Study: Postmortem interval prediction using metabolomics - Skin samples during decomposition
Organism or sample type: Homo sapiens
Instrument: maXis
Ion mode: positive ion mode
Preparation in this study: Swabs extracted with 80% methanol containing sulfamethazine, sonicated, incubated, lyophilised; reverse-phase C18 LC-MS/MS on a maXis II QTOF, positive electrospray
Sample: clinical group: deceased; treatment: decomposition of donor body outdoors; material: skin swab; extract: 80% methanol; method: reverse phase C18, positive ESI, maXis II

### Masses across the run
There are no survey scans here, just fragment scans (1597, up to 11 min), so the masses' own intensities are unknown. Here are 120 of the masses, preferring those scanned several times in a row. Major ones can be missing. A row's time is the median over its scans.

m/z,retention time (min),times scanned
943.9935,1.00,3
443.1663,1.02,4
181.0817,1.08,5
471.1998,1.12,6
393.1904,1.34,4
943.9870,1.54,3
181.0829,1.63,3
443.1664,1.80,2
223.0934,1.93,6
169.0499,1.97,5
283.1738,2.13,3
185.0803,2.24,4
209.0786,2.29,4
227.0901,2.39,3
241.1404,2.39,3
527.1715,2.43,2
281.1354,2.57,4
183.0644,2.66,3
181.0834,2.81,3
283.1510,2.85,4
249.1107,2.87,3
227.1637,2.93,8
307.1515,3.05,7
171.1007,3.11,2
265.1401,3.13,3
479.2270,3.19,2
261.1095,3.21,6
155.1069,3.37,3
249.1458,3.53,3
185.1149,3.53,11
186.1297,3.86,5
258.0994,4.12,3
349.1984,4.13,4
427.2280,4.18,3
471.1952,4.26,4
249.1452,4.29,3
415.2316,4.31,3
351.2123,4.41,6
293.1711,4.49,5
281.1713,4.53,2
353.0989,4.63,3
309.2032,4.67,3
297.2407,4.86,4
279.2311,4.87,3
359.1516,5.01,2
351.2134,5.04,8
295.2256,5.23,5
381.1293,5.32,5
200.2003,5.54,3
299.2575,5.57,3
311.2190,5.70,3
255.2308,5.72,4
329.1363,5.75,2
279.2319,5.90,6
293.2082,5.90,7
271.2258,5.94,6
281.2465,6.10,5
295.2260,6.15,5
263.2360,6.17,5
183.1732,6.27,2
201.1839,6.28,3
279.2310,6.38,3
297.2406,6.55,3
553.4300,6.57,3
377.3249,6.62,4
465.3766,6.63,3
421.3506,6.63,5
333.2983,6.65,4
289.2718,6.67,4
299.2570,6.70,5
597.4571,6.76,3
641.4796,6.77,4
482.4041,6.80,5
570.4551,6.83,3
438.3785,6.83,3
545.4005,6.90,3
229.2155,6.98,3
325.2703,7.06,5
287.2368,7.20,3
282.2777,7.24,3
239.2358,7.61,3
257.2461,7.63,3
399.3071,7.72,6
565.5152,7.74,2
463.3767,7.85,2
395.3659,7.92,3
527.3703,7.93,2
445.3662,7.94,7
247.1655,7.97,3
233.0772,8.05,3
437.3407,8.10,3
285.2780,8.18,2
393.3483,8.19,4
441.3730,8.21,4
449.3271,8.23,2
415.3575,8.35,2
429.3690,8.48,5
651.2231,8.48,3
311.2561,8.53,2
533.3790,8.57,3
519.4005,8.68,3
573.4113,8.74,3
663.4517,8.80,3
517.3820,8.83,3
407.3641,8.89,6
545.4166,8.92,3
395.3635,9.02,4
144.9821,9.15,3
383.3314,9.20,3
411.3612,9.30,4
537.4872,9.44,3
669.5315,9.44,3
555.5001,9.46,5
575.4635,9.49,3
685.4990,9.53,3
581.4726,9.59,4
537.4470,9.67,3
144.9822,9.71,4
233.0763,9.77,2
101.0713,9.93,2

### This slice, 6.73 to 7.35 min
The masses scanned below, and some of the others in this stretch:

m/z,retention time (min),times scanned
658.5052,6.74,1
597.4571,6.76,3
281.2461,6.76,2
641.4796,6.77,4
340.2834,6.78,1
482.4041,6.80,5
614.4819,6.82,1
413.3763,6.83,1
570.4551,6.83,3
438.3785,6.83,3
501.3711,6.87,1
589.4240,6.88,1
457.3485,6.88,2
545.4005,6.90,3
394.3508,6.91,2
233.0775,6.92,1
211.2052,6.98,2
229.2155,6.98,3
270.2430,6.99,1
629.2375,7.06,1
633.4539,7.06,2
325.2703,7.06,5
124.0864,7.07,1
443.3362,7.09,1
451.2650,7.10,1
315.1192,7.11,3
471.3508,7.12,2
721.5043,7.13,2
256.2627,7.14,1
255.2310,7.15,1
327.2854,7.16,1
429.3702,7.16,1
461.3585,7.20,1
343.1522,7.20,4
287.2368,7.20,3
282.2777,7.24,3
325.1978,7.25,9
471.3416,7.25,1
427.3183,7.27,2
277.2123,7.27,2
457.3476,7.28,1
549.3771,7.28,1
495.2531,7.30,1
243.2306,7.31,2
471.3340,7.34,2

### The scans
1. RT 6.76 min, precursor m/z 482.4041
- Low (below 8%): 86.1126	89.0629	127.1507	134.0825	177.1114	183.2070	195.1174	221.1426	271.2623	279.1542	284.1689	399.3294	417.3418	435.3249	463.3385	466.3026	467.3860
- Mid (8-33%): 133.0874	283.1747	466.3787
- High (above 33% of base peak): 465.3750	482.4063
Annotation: Likely formula C25H52O7 ([M+NH4]+, ion C25H56NO7+). (p = 0.86).
Structure candidates for C25H52O7 [M+NH4]+, most likely first: CCCCCCCCCCCCCOCCOCCOCCOCCOCCOCCO: 33%; CC(C)CCCCCCCCCCOCCOCCOCCOCCOCCOCCO: 15%; none of these: 52%
Peak assignments: 283.1747 = C12H27O7+ (loss of C13H29N); 465.3750 = C25H53O7+ (loss of NH3); 482.4063 = C25H56NO7+ precursor

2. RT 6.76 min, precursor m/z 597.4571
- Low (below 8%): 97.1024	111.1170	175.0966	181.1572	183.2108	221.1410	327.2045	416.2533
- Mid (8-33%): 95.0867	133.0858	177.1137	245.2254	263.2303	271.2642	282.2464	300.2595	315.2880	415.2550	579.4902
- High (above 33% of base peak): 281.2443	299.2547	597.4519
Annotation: Ion formula probably C31H65O10+. A better scan would help confirm this. Much of the strong signal is not assigned to this ion.

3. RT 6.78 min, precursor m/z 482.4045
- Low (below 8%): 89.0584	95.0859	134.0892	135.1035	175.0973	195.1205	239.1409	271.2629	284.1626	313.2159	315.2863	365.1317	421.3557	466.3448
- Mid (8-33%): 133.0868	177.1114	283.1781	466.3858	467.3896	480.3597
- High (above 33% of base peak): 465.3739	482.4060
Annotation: Likely formula C25H52O7 ([M+NH4]+, ion C25H56NO7+). (p = 0.85).
Structure candidates for C25H52O7 [M+NH4]+, most likely first: CCCCCCCCCCCCCOCCOCCOCCOCCOCCOCCO: 33%; CC(C)CCCCCCCCCCOCCOCCOCCOCCOCCOCCO: 15%; none of these: 52%
Peak assignments: 175.0973 = C8H15O4+; 283.1781 = C12H27O7+ (loss of C13H29N); 421.3557 = C23H49O6+ (loss of C2H7NO); 465.3739 = C25H53O7+ (loss of NH3); 482.4060 = C25H56NO7+ precursor

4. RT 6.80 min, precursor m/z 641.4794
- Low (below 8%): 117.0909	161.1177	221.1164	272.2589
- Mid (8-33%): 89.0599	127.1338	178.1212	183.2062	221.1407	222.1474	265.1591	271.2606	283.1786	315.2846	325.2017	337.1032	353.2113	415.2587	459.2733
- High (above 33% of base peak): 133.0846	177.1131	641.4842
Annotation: Likely formula C33H68O11 ([M+H]+, ion C33H69O11+). (p = 0.82). Likely class: Organooxygen compounds.
Structure candidates for C33H68O11 [M+H]+, most likely first: C13-Alcohol-10-ethoxylate, CCCCCCCCCCCCCOCCOCCOCCOCCOCCOCCOCCOCCOCCOCCO: 17%; CC(C)CCCCCCCCCCOCCOCCOCCOCCOCCOCCOCCOCCOCCOCCO: 5%; none of these: 78%
Peak assignments: 89.0599 = C4H9O2+; 117.0909 = C6H13O2+; 133.0846 = C6H13O3+; 161.1177 = C8H17O3+; 177.1131 = C8H17O4+; 221.1164 = C13H17O3+; 221.1407 = C10H21O5+; 265.1591 = C19H21O+; 271.2606 = C17H35O2+; 325.2017 = C18H29O5+; 415.2587 = C18H39O10+; 641.4842 = C33H69O11+ precursor

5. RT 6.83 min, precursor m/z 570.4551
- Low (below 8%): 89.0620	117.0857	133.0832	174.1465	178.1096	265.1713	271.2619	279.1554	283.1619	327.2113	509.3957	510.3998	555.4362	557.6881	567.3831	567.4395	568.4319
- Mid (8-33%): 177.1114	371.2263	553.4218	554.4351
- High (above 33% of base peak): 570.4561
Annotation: Ion formula probably C29H64NO9+. Another ion of the same compound would help confirm this.

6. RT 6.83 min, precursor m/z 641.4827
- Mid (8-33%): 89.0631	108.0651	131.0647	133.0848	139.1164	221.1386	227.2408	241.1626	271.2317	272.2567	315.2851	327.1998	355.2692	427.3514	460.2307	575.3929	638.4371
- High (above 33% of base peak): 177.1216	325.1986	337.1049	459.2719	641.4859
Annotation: Ion formula probably C33H69O11+. A better scan would help confirm this. Much of the strong signal is not assigned to this ion.

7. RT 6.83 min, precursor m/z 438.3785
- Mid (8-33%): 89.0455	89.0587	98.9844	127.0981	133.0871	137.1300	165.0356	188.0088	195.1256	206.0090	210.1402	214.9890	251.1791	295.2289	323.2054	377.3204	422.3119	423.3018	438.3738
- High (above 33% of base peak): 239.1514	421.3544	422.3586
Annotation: Ion formula probably C23H52NO6+. A better scan would help confirm this.

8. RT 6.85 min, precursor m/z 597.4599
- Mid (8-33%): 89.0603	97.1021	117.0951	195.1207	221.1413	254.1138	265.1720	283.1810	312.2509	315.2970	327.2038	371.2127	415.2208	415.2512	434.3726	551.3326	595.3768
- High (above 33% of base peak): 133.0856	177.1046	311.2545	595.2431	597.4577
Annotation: Ion formula probably C31H65O10+. A better scan would help confirm this. Much of the strong signal is not assigned to this ion.

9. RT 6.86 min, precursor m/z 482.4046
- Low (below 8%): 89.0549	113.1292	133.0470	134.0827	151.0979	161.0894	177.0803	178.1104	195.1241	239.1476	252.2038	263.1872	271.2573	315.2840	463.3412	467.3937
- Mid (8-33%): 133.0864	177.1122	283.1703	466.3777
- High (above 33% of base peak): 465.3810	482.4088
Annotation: Likely formula C25H52O7 ([M+NH4]+, ion C25H56NO7+). (p = 0.86). Likely class: Organooxygen compounds.
Structure candidates for C25H52O7 [M+NH4]+, most likely first: CCCCCCCCCCCCCOCCOCCOCCOCCOCCOCCO: 33%; CC(C)CCCCCCCCCCOCCOCCOCCOCCOCCOCCO: 15%; none of these: 52%
Peak assignments: 195.1241 = C8H19O5+; 239.1476 = C10H23O6+; 465.3810 = C25H53O7+ (loss of NH3); 466.3777 = C24H52NO7+ (loss of CH4); 482.4088 = C25H56NO7+ precursor

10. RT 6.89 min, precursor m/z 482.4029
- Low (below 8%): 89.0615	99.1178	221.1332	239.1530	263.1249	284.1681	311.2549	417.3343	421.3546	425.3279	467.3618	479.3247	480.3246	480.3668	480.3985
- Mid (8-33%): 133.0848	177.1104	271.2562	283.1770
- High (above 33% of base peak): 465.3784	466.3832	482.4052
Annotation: Likely formula C25H52O7 ([M+NH4]+, ion C25H56NO7+). (p = 0.85). Likely class: Organooxygen compounds.
Structure candidates for C25H52O7 [M+NH4]+, most likely first: CCCCCCCCCCCCCOCCOCCOCCOCCOCCOCCO: 33%; CC(C)CCCCCCCCCCOCCOCCOCCOCCOCCOCCO: 15%; none of these: 52%
Peak assignments: 99.1178 = C7H15+; 283.1770 = C12H27O7+ (loss of C13H29N); 284.1681 = C11H26NO7+ (loss of C14H30); 421.3546 = C23H49O6+ (loss of C2H7NO); 465.3784 = C25H53O7+ (loss of NH3); 482.4052 = C25H56NO7+ precursor

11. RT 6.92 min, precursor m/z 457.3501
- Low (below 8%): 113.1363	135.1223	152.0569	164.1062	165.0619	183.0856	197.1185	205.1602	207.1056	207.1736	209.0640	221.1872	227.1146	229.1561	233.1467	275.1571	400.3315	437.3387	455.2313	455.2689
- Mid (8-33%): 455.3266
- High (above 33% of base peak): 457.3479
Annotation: No formula scored well. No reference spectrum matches.

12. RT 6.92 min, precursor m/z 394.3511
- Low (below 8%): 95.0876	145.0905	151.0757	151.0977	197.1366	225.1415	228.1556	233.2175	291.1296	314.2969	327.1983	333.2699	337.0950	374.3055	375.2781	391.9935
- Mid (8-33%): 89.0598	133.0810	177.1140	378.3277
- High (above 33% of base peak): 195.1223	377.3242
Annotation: Ion formula probably C21H48NO5+. (p = 0.83). Likely class: Organooxygen compounds. A better scan would help confirm this.
Peak assignments: 195.1223 = C8H19O5+ (loss of C13H29N); 377.3242 = C21H45O5+ (loss of NH3)

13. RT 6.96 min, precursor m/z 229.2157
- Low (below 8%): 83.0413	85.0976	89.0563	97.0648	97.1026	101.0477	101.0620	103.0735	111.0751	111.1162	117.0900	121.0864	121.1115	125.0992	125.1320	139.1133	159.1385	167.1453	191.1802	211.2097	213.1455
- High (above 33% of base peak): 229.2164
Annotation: Ion formula probably C14H29O2+.

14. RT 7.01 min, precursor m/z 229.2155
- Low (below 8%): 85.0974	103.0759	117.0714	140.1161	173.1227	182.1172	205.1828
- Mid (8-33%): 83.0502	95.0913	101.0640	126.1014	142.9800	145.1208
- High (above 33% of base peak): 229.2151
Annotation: Ion formula probably C14H29O2+.

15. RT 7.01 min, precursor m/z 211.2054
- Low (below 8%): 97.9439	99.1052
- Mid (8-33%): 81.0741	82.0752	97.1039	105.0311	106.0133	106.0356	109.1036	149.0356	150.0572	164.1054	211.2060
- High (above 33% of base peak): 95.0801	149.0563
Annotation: Composition C14H27O+; not identified further. A better scan would help confirm this. Much of the strong signal is not assigned to this ion.

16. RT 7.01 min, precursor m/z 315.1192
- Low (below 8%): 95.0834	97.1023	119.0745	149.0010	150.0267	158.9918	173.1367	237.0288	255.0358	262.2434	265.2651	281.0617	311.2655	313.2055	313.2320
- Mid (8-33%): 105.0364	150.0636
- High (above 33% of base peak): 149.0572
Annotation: Composition C18H19O5+; not identified further. A better scan would help confirm this. Much of the strong signal is not assigned to this ion.

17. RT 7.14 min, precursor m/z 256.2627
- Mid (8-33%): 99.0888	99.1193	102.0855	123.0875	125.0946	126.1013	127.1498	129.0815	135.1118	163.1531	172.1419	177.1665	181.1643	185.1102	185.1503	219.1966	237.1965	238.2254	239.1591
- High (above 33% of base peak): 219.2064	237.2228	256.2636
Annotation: Ion formula probably C16H34NO+. A better scan would help confirm this. Much of the strong signal is not assigned to this ion.

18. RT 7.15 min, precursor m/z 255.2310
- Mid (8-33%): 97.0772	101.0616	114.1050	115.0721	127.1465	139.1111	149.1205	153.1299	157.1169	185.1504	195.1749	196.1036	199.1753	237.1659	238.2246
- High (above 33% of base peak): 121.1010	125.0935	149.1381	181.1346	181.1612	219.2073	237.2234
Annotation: By mass alone: 127.1465 C9H19+. No formula scored well. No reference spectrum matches.

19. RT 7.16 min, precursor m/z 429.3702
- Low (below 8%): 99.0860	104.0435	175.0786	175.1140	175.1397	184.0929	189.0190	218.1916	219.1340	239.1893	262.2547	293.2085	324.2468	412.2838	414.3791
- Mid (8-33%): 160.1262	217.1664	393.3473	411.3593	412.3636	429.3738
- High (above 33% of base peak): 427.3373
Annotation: Ion formula probably C29H49O2+. A better scan would help confirm this. Much of the strong signal is not assigned to this ion.

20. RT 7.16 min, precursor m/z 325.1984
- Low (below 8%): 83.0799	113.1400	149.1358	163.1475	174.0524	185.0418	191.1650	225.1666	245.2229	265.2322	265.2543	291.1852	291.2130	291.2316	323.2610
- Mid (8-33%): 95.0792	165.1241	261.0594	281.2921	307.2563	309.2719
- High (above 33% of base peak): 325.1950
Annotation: Mass differences fit H2S to 291.2130, C6H10O5 to 163.1475. No formula scored well. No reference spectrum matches.

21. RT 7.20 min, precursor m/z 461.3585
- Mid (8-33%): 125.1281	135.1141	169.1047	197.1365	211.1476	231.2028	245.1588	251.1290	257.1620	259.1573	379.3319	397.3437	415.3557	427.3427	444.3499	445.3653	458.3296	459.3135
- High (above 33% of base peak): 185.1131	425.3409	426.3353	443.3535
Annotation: Ion formula probably C29H49O4+. A better scan would help confirm this.

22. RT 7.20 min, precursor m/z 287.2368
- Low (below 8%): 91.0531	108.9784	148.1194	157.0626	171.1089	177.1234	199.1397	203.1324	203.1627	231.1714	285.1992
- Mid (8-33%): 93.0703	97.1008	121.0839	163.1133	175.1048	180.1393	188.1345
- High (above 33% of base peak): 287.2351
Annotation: Ion formula probably C20H31O+. A better scan would help confirm this.

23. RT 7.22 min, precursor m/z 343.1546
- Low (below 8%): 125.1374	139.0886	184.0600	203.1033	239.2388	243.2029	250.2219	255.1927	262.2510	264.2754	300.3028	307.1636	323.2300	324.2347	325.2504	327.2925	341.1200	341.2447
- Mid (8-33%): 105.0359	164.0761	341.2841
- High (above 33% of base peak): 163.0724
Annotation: Composition C20H23O5+; not identified further. A better scan would help confirm this. Much of the strong signal is not assigned to this ion.

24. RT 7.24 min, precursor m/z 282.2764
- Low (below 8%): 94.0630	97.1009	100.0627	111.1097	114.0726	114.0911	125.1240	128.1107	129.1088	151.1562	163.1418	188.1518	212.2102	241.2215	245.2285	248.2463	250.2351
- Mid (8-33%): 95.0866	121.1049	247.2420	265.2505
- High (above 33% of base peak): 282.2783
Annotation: Ion formula probably C18H36NO+.

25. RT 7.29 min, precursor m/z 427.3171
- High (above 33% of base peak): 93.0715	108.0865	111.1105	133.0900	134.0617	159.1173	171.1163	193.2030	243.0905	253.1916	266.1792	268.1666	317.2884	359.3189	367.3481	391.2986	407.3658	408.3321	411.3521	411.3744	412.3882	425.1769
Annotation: Ion formula probably C28H43O3+. A better scan would help confirm this.

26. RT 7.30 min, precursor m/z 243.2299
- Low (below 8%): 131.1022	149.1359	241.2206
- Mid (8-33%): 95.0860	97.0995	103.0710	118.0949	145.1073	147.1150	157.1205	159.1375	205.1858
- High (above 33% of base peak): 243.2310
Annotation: Ion formula probably C15H31O2+. A better scan would help confirm this.

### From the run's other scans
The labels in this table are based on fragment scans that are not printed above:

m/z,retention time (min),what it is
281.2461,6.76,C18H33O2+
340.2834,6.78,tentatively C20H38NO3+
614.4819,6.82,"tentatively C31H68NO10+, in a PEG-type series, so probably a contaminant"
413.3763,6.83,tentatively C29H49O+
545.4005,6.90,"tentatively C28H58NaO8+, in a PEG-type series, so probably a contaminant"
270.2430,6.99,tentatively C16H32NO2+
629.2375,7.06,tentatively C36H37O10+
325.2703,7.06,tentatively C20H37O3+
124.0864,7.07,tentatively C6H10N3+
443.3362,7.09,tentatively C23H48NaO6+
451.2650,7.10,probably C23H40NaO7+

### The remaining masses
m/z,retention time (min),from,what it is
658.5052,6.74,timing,probably [M+NH4]+ of the molecule that gives 641.4796 (C33H68O11)
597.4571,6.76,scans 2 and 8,tentatively C31H65O10+ (the spectrum may be mixed)
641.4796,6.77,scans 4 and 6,probably C33H68O11 [M+H]+
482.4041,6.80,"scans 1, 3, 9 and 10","probably C25H52O7 [M+NH4]+, in a PEG-type series, so probably a contaminant"
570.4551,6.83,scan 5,"tentatively C29H64NO9+, in a PEG-type series, so probably a contaminant"
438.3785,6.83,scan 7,"tentatively C23H52NO6+, in a PEG-type series, so probably a contaminant"
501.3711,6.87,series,"likely an ethoxylated polymer, in a series 44.026 Da apart in neutral mass"
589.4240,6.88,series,"likely an ethoxylated polymer, in a series 44.026 Da apart in neutral mass"
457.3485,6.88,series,"likely an ethoxylated polymer, in a series 44.026 Da apart in neutral mass"
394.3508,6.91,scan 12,"tentatively C21H48NO5+, in a PEG-type series, so probably a contaminant"
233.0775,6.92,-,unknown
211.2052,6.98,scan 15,probably C14H27O+ (the spectrum may be mixed)
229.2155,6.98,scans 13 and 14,tentatively C14H29O2+
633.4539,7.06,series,"likely an ethoxylated polymer, in a series 44.026 Da apart in neutral mass"
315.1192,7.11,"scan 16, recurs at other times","probably C18H19O5+ (the spectrum may be mixed) (perhaps background, or a peak's tail)"
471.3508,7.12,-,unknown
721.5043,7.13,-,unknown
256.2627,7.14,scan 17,tentatively C16H34NO+ (the spectrum may be mixed)
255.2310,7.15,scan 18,unknown
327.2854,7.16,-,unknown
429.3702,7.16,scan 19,tentatively C29H49O2+ (the spectrum may be mixed)
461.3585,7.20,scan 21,tentatively C29H49O4+
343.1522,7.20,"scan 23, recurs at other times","probably C20H23O5+ (the spectrum may be mixed) (perhaps background, or a peak's tail)"
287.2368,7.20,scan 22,tentatively C20H31O+
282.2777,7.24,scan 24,tentatively C18H36NO+
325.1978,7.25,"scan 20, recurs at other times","unknown (perhaps background, or a peak's tail)"
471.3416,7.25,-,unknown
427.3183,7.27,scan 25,tentatively C28H43O3+
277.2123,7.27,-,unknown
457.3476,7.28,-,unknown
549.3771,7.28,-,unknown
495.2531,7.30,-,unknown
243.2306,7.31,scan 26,tentatively C15H31O2+
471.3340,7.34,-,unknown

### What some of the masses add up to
- At 6.77 min, 2 masses probably come from one molecule, C33H68O11: 641.4796 [M+H]+ and 658.5052 [M+NH4]+.